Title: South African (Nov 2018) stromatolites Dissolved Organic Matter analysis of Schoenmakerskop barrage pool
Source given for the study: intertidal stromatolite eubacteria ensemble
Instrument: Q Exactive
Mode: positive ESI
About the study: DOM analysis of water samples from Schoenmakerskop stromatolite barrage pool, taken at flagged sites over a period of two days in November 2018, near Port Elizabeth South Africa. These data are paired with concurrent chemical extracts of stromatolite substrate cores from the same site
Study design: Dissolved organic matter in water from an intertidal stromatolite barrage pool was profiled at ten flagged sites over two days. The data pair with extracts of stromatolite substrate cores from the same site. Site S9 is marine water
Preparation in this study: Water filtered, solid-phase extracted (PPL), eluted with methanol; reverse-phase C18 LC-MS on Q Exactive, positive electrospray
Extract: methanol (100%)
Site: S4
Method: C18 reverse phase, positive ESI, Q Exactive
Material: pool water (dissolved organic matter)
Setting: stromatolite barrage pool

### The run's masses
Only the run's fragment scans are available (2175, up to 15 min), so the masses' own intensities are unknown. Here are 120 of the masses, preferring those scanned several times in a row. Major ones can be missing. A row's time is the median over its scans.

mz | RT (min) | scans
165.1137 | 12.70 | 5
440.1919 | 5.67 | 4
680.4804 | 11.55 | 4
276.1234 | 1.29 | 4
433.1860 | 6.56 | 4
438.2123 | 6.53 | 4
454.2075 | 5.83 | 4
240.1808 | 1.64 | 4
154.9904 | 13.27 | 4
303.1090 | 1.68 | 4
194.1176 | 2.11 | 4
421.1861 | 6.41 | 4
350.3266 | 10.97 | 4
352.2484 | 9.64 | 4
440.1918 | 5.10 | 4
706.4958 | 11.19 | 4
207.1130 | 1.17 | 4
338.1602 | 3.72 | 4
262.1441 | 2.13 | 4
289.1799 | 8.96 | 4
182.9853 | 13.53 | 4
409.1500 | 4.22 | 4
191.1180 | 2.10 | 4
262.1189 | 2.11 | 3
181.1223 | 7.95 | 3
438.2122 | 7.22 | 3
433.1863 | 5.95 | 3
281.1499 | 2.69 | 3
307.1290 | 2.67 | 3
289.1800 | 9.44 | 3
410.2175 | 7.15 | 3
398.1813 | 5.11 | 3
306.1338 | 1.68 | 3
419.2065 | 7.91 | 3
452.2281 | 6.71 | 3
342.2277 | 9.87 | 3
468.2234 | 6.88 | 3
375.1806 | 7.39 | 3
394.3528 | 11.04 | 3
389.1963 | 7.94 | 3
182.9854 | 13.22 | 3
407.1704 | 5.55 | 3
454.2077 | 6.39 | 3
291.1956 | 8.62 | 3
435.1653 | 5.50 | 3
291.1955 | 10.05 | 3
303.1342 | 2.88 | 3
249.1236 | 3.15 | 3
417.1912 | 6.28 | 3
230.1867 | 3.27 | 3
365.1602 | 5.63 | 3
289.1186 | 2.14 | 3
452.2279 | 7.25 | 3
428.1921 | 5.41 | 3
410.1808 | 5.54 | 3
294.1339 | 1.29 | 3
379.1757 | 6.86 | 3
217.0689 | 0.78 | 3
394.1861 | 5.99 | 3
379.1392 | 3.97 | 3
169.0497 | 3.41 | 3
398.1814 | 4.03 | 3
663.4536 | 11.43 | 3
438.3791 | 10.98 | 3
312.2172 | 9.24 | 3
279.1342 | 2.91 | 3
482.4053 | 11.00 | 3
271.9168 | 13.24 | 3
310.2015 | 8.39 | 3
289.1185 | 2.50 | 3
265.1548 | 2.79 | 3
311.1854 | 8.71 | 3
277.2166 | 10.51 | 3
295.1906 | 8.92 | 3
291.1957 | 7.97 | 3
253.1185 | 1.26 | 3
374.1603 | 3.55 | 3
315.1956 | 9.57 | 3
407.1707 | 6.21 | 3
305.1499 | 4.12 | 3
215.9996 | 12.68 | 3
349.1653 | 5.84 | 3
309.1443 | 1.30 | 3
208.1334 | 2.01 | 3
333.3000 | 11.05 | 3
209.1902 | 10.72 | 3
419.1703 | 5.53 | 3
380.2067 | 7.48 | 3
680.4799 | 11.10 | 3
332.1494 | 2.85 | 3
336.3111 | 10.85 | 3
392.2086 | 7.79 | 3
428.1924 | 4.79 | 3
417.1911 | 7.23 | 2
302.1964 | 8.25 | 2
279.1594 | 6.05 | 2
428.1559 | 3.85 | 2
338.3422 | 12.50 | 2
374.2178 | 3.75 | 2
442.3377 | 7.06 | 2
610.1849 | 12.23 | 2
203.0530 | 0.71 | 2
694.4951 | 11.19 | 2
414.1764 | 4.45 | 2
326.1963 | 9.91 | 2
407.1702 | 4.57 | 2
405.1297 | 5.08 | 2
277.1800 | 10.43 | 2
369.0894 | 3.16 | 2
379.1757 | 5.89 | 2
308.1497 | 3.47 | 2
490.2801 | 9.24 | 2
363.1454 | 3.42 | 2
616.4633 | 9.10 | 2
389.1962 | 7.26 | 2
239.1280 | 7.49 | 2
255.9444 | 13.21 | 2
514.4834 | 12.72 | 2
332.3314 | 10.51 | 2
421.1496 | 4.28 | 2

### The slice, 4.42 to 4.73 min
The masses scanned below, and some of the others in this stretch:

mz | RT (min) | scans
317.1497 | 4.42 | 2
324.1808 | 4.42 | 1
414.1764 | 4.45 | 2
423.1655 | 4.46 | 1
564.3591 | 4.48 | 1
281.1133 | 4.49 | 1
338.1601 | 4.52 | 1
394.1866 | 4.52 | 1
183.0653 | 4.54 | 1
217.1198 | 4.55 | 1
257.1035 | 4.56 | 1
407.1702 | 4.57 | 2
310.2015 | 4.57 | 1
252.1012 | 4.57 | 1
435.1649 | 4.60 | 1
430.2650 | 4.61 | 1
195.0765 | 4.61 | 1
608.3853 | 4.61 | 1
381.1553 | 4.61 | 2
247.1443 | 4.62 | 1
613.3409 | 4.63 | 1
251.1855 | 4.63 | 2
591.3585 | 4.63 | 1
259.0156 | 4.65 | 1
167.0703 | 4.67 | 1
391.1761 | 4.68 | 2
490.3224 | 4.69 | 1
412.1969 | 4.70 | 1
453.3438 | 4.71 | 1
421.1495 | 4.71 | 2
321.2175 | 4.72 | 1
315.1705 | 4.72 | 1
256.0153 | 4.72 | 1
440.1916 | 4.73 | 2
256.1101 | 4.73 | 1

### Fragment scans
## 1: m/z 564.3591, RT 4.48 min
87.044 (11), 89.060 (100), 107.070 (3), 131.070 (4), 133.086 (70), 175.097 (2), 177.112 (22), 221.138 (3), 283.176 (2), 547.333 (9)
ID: C24H50O13, seen as [M+NH4]+. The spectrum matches dodecaethylene glycol, OCCOCCOCCOCCOCCOCCOCCOCCOCCOCCOCCOCCO (MSI level 2). A positional isomer or stereoisomer could give the same spectrum. Class: Organic oxygen compounds > Organooxygen compounds.
Peak assignments:
  87.044 = C4H7O2+
  89.060 = C4H9O2+ (piece *CCOCCO)
  131.070 = C6H11O3+
  175.097 = C8H15O4+
  177.112 = C8H17O4+ (piece *CCOCCOCCOCCO)
  221.138 = C10H21O5+ (piece *CCOCCOCCOCCOCCO)
  547.333 = C24H51O13+ (NH3 lost)

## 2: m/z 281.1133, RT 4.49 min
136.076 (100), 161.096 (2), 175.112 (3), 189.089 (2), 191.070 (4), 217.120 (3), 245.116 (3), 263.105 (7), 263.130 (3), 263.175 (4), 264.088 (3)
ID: Composition C13H17N2O5+; not identified further. (p = 0.99). Likely class: Carboxylic acids and derivatives.
Peak assignments:
  136.076 = C8H10NO+ (C5H7NO4 lost)
  191.070 = C11H11O3+ (C2H6N2O2 lost)

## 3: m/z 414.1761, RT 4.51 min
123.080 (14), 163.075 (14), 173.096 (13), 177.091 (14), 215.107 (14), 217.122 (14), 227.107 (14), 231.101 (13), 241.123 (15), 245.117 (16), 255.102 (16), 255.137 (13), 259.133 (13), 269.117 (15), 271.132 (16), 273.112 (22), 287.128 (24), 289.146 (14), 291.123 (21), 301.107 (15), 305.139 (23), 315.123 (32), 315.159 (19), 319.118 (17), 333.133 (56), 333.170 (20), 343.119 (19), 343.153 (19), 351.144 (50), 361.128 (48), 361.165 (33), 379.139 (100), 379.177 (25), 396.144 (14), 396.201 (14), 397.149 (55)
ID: C19H28NO9+; most likely C19H24O9 as [M+NH4]+. No structure assigned. (p = 0.96).
Peak assignments:
  163.075 = C10H11O2+
  173.096 = C12H13O+
  177.091 = C11H13O2+
  215.107 = C14H15O2+ (C5H13NO7 lost)
  217.122 = C14H17O2+ (C5H11NO7 lost)
  227.107 = C15H15O2+
  231.101 = C14H15O3+ (C5H13NO6 lost)
  241.123 = C16H17O2+
  245.117 = C15H17O3+ (C4H11NO6 lost)
  255.102 = C16H15O3+
  259.133 = C16H19O3+ (C3H9NO6 lost)
  269.117 = C17H17O3+
  271.132 = C17H19O3+
  273.112 = C16H17O4+
  287.128 = C17H19O4+
  291.123 = C16H19O5+ (C3H9NO4 lost)
  301.107 = C17H17O5+
  305.139 = C17H21O5+ (C2H7NO4 lost)
  315.123 = C18H19O5+
  319.118 = C17H19O6+
  333.133 = C18H21O6+
  351.144 = C18H23O7+ (CH5NO2 lost)
  361.128 = C19H21O7+ (2 H2O + NH3 lost)
  379.139 = C19H23O8+ (H2O + NH3 lost)
  397.149 = C19H25O9+ (NH3 lost)

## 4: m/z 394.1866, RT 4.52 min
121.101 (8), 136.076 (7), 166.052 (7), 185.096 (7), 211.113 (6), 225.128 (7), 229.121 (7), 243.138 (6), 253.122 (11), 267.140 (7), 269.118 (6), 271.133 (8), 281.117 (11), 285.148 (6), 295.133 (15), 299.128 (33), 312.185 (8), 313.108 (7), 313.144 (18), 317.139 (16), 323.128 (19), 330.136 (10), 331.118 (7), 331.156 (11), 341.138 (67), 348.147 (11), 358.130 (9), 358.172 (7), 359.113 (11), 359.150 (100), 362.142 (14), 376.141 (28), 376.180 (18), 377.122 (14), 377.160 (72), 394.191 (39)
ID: Composition C20H28NO7+; not identified further. (p = 1.00).
Peak assignments:
  185.096 = C13H13O+
  211.113 = C15H15O+ (C5H13NO6 lost)
  225.128 = C16H17O+ (C4H11NO6 lost)
  243.138 = C16H19O2+ (C4H9NO5 lost)
  253.122 = C17H17O2+
  269.118 = C17H17O3+
  271.133 = C17H19O3+ (C3H9NO4 lost)
  281.117 = C18H17O3+
  285.148 = C18H21O3+ (C2H7NO4 lost)
  295.133 = C19H19O3+
  299.128 = C18H19O4+
  313.108 = C18H17O5+
  313.144 = C19H21O4+
  317.139 = C18H21O5+ (C2H7NO2 lost)
  323.128 = C20H19O4+
  331.118 = C18H19O6+
  341.138 = C20H21O5+ (2 H2O + NH3 lost)
  359.150 = C20H23O6+ (H2O + NH3 lost)
  377.160 = C20H25O7+ (NH3 lost)

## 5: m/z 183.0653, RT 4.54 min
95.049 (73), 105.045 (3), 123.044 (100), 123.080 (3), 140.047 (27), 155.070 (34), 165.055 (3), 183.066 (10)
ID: C9H11O4+; most likely C9H10O4 as [M+H]+. No structure assigned. (p = 0.96).
Structure candidates for C9H10O4 [M+H]+, most likely first:
  0.28 Syringaldehyde, COc1cc(C=O)cc(OC)c1O
  0.03 5-hydroxy-2,4-dimethoxybenzaldehyde, COc1cc(OC)c(C=O)cc1O
  0.03 4-hydroxy-2,5-dimethoxybenzaldehyde, COc1cc(C=O)c(OC)cc1O
  0.66 not listed
Peak assignments:
  95.049 = C6H7O+ (C3H4O3 lost)
  123.044 = C7H7O2+ (C2H4O2 lost)
  140.047 = C7H8O3+•
  155.070 = C8H11O3+ (CO lost)
  183.066 = C9H11O4+ (precursor)

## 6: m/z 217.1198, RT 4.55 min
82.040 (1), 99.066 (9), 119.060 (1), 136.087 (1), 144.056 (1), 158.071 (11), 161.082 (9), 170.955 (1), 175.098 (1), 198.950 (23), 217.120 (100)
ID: Composition C10H13N6+; not identified further. (p = 0.99).
Peak assignments:
  119.060 = C7H7N2+ (C3H6N4 lost)
  158.071 = C9H8N3+ (CH5N3 lost)
  161.082 = C8H9N4+ (C2H4N2 lost)
  217.120 = C10H13N6+ (precursor)

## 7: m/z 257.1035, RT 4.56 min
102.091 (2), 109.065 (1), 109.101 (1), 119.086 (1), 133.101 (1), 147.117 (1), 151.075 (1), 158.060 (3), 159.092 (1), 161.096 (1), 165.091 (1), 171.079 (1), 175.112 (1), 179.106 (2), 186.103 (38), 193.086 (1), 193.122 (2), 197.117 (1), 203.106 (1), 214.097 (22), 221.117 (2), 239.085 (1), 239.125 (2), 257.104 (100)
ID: Likely Lumiflavin, Cc1cc2nc3c(O)nc(=O)nc-3n(C)c2cc1C (C13H12N4O2, [M+H]+). (p = 0.79).
Structure candidates for C13H12N4O2 [M+H]+, most likely first:
  0.79 Lumiflavin, Cc1cc2nc3c(O)nc(=O)nc-3n(C)c2cc1C
  0.21 not listed
Peak assignments:
  158.060 = C10H8NO+ (C3H5N3O lost)
  186.103 = C11H12N3+ (C2HNO2 lost)
  214.097 = C12H12N3O+ (HNCO lost)
  257.104 = C13H13N4O2+ (precursor)

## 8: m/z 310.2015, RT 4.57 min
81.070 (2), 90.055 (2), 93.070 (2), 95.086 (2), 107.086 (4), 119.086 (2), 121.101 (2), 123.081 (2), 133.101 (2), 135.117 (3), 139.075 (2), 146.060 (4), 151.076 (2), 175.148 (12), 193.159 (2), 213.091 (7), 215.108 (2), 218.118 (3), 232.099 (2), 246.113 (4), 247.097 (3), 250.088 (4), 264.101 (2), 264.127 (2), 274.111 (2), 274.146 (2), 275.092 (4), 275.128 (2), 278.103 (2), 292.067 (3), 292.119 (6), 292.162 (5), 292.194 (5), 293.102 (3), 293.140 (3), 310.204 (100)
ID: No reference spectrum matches. No confident formula. Fragments with one fitting formula: 151.076 C9H11O2+, 139.075 C8H11O2+, 135.117 C10H15+, 119.086 C9H11+, 107.086 C8H11+, 95.086 C7H11+, 93.070 C7H9+, 90.055 C3H8NO2+, 81.070 C6H9+.

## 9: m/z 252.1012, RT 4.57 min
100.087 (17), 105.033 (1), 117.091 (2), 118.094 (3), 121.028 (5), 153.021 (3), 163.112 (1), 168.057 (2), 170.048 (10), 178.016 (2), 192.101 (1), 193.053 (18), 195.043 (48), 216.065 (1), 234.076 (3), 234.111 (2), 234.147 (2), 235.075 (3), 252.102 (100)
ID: C11H14ClN5, [M+H]+: Cycloguanil or an isomer (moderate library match). CC1(C)N=C(N)N=C(N)N1c1ccc(Cl)cc1.
Peak assignments:
  100.087 = C4H10N3+ (C7H5ClN2 lost)
  153.021 = C7H6ClN2+ (C4H9N3 lost)
  168.057 = C9H11ClN+ (C2H4N4 lost)
  170.048 = C7H9ClN3+ (C4H6N2 lost)
  178.016 = C8H5ClN3+ (C3H10N2 lost)
  193.053 = C10H10ClN2+ (CH5N3 lost)
  195.043 = C8H8ClN4+ (C3H7N lost)
  235.075 = C11H12ClN4+ (NH3 lost)
  252.102 = C11H15ClN5+ (precursor)

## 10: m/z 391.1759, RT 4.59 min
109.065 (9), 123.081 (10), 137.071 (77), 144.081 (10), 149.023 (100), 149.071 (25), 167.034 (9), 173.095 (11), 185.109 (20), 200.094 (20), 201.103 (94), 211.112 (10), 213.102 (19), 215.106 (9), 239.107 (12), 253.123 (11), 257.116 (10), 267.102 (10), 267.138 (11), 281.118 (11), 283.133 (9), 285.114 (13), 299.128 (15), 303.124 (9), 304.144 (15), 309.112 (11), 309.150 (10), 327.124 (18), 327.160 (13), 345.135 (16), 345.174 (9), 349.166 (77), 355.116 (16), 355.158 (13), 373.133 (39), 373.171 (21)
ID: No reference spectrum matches. Tentative formulas, best first: C22H23N4O3+ 0.13. Precursor loses C2H6O to 345.135, CH2O2 + H2O to 327.160. Fragments with one fitting formula: 144.081 C10H10N+, 137.071 C7H9N2O+, 109.065 C7H9O+.

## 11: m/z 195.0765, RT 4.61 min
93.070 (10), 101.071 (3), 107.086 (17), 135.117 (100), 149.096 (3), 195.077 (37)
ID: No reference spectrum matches. No confident formula. Fragments with one fitting formula: 107.086 C8H11+, 93.070 C7H9+.

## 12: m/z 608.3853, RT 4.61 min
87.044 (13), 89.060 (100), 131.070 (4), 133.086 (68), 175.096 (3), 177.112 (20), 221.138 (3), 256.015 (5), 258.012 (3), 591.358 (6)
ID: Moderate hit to HO-PEG13-OH, OCCOCCOCCOCCOCCOCCOCCOCCOCCOCCOCCOCCOCCO; C26H54O14 as [M+NH4]+. The formula is firmer than the structure.
Peak assignments:
  87.044 = C4H7O2+
  89.060 = C4H9O2+
  177.112 = C8H17O4+
  221.138 = C10H21O5+

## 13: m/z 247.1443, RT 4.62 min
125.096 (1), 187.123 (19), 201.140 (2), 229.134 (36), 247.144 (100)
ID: Composition C14H19N2O2+; not identified further. (p = 1.00). Likely class: Benzimidazoles.
Peak assignments:
  187.123 = C12H15N2+ (C2H4O2 lost)
  229.134 = C14H17N2O+ (H2O lost)
  247.144 = C14H19N2O2+ (precursor)

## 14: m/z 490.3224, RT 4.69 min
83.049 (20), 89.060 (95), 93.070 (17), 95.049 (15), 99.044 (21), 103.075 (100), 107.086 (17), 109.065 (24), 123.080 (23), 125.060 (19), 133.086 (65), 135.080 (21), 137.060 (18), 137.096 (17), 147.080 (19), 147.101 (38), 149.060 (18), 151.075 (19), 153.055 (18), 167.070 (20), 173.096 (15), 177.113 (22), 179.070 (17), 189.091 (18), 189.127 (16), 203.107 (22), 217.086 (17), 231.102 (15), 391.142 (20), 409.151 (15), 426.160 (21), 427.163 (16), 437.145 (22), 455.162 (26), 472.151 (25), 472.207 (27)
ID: C21H48NO11+; most likely C21H44O11 as [M+NH4]+. No structure assigned. (p = 0.95).
Structure candidates for C21H44O11 [M+NH4]+, most likely first:
  0.47 COCCOCCOCCOCCOCCOCCOCCOCCOCCOCCO
  0.53 not listed
Peak assignments:
  83.049 = C5H7O+
  89.060 = C4H9O2+
  93.070 = C7H9+
  95.049 = C6H7O+
  99.044 = C5H7O2+
  103.075 = C5H11O2+
  107.086 = C8H11+
  109.065 = C7H9O+
  125.060 = C7H9O2+
  137.060 = C8H9O2+
  137.096 = C9H13O+
  147.080 = C10H11O+
  147.101 = C7H15O3+
  149.060 = C9H9O2+
  151.075 = C9H11O2+
  153.055 = C8H9O3+
  167.070 = C9H11O3+
  173.096 = C12H13O+
  177.113 = C8H17O4+
  179.070 = C10H11O3+
  189.091 = C12H13O2+
  189.127 = C13H17O+
  203.107 = C13H15O2+
  217.086 = C13H13O3+
  231.102 = C14H15O3+

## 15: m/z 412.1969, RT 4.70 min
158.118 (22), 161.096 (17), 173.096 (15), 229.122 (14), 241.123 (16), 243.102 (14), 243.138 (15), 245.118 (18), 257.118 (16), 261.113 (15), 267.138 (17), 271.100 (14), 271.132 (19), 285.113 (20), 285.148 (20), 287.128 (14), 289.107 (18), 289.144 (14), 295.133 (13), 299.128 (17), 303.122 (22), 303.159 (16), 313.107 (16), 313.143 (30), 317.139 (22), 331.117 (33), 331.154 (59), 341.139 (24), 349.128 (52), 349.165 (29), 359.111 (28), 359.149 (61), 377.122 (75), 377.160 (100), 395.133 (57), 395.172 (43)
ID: Composition C20H30NO8+; not identified further. (p = 1.00).
Peak assignments:
  158.118 = C8H16NO2+
  161.096 = C11H13O+
  173.096 = C12H13O+
  229.122 = C15H17O2+ (C5H13NO6 lost)
  243.138 = C16H19O2+ (C4H11NO6 lost)
  245.118 = C15H17O3+ (C5H13NO5 lost)
  261.113 = C15H17O4+ (C5H13NO4 lost)
  267.138 = C18H19O2+
  271.132 = C17H19O3+
  285.113 = C17H17O4+
  285.148 = C18H21O3+
  287.128 = C17H19O4+
  289.144 = C17H21O4+ (C3H9NO4 lost)
  295.133 = C19H19O3+
  299.128 = C18H19O4+
  303.122 = C17H19O5+
  303.159 = C18H23O4+ (C2H7NO4 lost)
  313.107 = C18H17O5+
  313.143 = C19H21O4+
  317.139 = C18H21O5+
  331.117 = C18H19O6+
  331.154 = C19H23O5+
  341.139 = C20H21O5+
  349.128 = C18H21O7+
  349.165 = C19H25O6+ (CH5NO2 lost)
  359.149 = C20H23O6+ (2 H2O + NH3 lost)
  377.160 = C20H25O7+ (H2O + NH3 lost)

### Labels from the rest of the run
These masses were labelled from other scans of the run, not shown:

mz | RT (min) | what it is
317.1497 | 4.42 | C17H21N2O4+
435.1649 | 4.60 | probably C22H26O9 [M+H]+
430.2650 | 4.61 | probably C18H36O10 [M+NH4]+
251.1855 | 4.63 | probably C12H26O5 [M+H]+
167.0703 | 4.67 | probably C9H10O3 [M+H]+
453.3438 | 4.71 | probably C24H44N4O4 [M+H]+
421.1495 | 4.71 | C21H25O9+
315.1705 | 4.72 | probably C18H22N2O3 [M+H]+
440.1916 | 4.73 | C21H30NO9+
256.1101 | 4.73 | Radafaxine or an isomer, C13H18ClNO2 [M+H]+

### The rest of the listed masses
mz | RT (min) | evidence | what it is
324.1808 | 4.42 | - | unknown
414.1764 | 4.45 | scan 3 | probably C19H24O9 [M+NH4]+
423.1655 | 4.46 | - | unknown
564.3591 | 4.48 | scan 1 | putatively dodecaethylene glycol, C24H50O13 [M+NH4]+, usually a lab contaminant
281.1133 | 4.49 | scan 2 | C13H17N2O5+
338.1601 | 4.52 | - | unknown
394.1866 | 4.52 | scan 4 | C20H28NO7+
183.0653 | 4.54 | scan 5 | probably C9H10O4 [M+H]+
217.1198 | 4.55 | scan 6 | C10H13N6+
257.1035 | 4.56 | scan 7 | likely Lumiflavin, C13H12N4O2 [M+H]+
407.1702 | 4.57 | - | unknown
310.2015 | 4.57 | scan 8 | unknown
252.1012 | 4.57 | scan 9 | tentatively Cycloguanil or an isomer, C11H14ClN5 [M+H]+
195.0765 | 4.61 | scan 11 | unknown
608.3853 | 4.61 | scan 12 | tentatively HO-PEG13-OH or an isomer, C26H54O14 [M+NH4]+, usually a lab contaminant
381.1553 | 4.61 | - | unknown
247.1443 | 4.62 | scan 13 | C14H19N2O2+
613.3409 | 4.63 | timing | probably [M+Na]+ of the molecule that gives 608.3853 (tentatively HO-PEG13-OH or an isomer), usually a lab contaminant
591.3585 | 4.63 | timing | probably [M+H]+ of the molecule that gives 608.3853 (tentatively HO-PEG13-OH or an isomer), usually a lab contaminant
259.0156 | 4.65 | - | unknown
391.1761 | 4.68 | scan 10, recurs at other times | unknown (perhaps background, or a peak's tail)
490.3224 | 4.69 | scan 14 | probably C21H44O11 [M+NH4]+
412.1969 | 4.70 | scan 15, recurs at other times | C20H30NO8+ (perhaps background, or a peak's tail)
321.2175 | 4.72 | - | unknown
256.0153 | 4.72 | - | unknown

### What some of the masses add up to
- At 4.61 min, 3 masses probably come from one molecule, tentatively HO-PEG13-OH or an isomer (C26H54O14), usually a lab contaminant: 608.3853 [M+NH4]+, 591.3585 [M+H]+ and 613.3409 [M+Na]+.